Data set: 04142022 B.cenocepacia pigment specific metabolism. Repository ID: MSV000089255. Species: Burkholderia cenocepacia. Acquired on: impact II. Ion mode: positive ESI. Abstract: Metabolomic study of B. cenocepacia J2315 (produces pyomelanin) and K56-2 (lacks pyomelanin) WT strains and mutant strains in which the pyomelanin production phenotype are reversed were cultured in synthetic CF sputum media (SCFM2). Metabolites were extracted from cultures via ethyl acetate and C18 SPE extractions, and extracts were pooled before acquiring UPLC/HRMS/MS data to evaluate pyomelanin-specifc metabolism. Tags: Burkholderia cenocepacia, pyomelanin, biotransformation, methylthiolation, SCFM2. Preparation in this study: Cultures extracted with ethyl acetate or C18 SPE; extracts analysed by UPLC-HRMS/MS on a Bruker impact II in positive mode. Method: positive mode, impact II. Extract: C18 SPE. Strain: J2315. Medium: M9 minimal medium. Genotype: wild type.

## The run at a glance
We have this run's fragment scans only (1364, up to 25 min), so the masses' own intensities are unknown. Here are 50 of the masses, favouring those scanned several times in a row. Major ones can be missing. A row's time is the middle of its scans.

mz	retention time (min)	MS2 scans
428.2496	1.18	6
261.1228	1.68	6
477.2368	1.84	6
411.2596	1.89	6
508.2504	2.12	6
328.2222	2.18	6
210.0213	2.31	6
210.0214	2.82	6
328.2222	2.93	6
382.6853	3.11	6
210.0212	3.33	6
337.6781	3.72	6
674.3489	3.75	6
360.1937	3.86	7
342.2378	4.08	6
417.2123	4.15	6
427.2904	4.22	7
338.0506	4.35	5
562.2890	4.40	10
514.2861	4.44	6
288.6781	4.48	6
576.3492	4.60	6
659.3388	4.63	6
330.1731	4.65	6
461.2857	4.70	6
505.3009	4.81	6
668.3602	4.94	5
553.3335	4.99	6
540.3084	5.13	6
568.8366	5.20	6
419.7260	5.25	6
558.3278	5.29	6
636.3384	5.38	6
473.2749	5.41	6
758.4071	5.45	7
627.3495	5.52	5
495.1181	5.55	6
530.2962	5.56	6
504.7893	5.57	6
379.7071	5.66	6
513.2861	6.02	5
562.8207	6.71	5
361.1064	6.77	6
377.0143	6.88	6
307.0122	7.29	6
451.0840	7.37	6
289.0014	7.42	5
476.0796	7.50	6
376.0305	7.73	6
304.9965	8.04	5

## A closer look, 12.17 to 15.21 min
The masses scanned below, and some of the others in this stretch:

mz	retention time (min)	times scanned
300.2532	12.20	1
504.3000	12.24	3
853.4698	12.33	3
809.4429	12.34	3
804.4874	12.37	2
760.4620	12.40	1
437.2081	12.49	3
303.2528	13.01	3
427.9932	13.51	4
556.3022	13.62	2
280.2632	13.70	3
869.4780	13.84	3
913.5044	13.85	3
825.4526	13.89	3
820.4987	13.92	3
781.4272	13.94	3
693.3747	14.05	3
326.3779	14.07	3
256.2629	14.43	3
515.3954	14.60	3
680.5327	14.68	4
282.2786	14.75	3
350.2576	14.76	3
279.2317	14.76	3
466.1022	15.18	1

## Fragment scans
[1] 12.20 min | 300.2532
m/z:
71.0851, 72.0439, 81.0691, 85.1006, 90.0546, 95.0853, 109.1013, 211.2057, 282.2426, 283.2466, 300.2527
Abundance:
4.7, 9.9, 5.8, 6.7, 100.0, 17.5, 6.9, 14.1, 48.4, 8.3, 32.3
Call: C17H34NO3+; most likely C17H33NO3 as [M+H]+. No structure assigned. (p = 0.99). Class: Carboxylic acids and derivatives.
Assigned peaks: 71.0851: C5H11+; 72.0439: C3H6NO+; 81.0691: C6H9+; 85.1006: C6H13+; 90.0546: C3H8NO2+; 95.0853: C7H11+; 109.1013: C8H13+; 211.2057: C14H27O+ loss of C3H7NO2; 282.2426: C17H32NO2+ loss of H2O; 300.2527: C17H34NO3+ precursor
Candidates for C17H33NO3 [M+H]+, with the chance of each: 3-(tetradecanoylamino)propanoic acid, CCCCCCCCCCCCCC(=O)NCCC(=O)O, p=0.38; something else, p=0.62

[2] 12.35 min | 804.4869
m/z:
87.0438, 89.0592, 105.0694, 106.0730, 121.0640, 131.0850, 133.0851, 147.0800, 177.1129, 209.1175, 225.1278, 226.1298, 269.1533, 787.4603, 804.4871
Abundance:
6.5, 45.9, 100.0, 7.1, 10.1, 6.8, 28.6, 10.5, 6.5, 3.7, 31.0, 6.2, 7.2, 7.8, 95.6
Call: C44H70NO12+; most likely C44H66O12 as [M+NH4]+. No structure assigned. (p = 0.72).
Assigned peaks: 87.0438: C4H7O2+; 105.0694: C8H9+; 121.0640: C8H9O+; 131.0850: C10H11+; 147.0800: C10H11O+; 269.1533: C18H21O2+; 787.4603: C44H67O12+ loss of NH3; 804.4871: C44H70NO12+ precursor

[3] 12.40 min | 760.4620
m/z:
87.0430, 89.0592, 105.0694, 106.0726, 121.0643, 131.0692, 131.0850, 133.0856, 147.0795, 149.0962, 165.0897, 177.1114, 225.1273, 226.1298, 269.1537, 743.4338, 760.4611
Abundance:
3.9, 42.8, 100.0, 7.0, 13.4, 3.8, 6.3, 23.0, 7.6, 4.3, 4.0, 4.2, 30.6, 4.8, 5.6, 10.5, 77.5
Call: Neutral losses: NH3 to 743.4338. By mass alone: 133.0856 C6H13O3+, 131.0850 C10H11+, 121.0643 C8H9O+, 105.0694 C8H9+, 89.0592 C4H9O2+. No formula scored well. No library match.

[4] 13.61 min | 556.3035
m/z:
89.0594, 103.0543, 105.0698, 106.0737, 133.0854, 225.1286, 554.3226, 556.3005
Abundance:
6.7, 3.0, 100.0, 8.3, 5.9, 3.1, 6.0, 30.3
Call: Tentative composition C28H47NO8P+. The call may need more than this one scan. (p = 0.53).
Assigned peaks: 105.0698: C8H9+; 556.3005: C28H47NO8P+ precursor

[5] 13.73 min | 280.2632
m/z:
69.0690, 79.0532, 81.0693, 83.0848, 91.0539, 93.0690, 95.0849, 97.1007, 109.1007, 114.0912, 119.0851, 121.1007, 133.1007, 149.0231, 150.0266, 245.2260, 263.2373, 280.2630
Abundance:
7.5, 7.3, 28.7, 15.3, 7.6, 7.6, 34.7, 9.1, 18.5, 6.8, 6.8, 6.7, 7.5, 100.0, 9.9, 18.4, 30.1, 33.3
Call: The ion is C18H34NO+. (p = 0.97).
Assigned peaks: 69.0690: C5H9+; 79.0532: C6H7+; 81.0693: C6H9+; 83.0848: C6H11+; 91.0539: C7H7+; 93.0690: C7H9+; 95.0849: C7H11+; 97.1007: C7H13+; 109.1007: C8H13+; 114.0912: C6H12NO+; 119.0851: C9H11+; 121.1007: C9H13+; 133.1007: C10H13+; 245.2260: C18H29+ loss of H2O + NH3; 263.2373: C18H31O+ loss of NH3; 280.2630: C18H34NO+ precursor

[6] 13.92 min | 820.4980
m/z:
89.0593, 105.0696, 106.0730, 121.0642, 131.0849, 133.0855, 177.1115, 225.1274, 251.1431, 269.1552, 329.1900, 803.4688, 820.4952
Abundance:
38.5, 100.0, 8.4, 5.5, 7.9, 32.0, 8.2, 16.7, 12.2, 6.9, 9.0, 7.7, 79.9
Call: By mass alone: 133.0855 C6H13O3+, 131.0849 C10H11+, 105.0696 C8H9+, 89.0593 C4H9O2+. No formula scored well. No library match.

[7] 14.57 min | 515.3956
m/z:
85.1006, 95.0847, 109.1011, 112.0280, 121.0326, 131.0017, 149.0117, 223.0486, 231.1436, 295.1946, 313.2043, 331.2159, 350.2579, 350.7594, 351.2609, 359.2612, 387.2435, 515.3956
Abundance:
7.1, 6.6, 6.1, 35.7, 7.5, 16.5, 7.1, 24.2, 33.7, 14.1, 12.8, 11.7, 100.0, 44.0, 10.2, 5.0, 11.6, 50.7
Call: By mass alone: 109.1011 C8H13+, 95.0847 C7H11+, 85.1006 C6H13+. No formula scored well. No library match.

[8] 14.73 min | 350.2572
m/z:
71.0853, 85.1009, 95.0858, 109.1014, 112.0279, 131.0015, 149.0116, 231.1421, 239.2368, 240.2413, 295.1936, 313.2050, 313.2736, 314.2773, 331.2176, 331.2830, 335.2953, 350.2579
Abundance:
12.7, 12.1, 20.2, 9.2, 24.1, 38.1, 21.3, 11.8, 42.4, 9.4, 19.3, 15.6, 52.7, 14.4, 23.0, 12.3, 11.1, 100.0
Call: By mass alone: 109.1014 C8H13+, 95.0858 C7H11+, 85.1009 C6H13+, 71.0853 C5H11+. No formula scored well. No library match.

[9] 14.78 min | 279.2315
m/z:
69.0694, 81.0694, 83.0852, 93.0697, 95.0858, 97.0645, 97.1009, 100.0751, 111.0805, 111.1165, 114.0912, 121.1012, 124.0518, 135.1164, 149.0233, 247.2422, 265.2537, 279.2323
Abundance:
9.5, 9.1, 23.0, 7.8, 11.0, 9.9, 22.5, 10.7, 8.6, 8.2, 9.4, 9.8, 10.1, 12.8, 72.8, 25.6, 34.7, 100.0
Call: Tentative composition C18H31O2+.

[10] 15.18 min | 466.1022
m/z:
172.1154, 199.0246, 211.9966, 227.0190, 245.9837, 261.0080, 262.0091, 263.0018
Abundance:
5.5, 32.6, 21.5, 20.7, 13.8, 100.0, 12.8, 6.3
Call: No formula scored well. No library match.

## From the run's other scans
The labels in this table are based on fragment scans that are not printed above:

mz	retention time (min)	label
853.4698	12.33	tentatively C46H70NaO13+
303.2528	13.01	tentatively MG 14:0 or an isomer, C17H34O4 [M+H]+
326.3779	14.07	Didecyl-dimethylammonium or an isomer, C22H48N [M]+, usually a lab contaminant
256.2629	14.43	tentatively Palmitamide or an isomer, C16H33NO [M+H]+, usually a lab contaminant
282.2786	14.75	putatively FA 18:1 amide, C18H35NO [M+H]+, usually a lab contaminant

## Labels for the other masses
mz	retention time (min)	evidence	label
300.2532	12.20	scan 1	probably C17H33NO3 [M+H]+
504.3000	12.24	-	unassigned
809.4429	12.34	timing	probably [M+Na]+ of the molecule that gives 804.4874 (C44H66O12)
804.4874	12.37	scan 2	probably C44H66O12 [M+NH4]+
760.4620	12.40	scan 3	unassigned
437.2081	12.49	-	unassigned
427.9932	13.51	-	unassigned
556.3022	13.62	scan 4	tentatively C28H47NO8P+
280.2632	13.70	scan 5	C18H34NO+
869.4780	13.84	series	probably a PEG-type polymer or detergent, in a series 44.026 Da apart in neutral mass
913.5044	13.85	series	probably a PEG-type polymer or detergent, in a series 44.026 Da apart in neutral mass
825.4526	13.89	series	probably a PEG-type polymer or detergent, in a series 44.026 Da apart in neutral mass
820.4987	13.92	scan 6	unassigned
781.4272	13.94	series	probably a PEG-type polymer or detergent, in a series 44.026 Da apart in neutral mass
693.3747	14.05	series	probably a PEG-type polymer or detergent, in a series 44.026 Da apart in neutral mass
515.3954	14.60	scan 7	unassigned
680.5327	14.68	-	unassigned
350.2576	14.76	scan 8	unassigned
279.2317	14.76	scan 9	tentatively C18H31O2+
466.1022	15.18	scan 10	unassigned

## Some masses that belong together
- At 12.37 min, 2 masses probably come from one molecule, C44H66O12: 804.4874 [M+NH4]+ and 809.4429 [M+Na]+.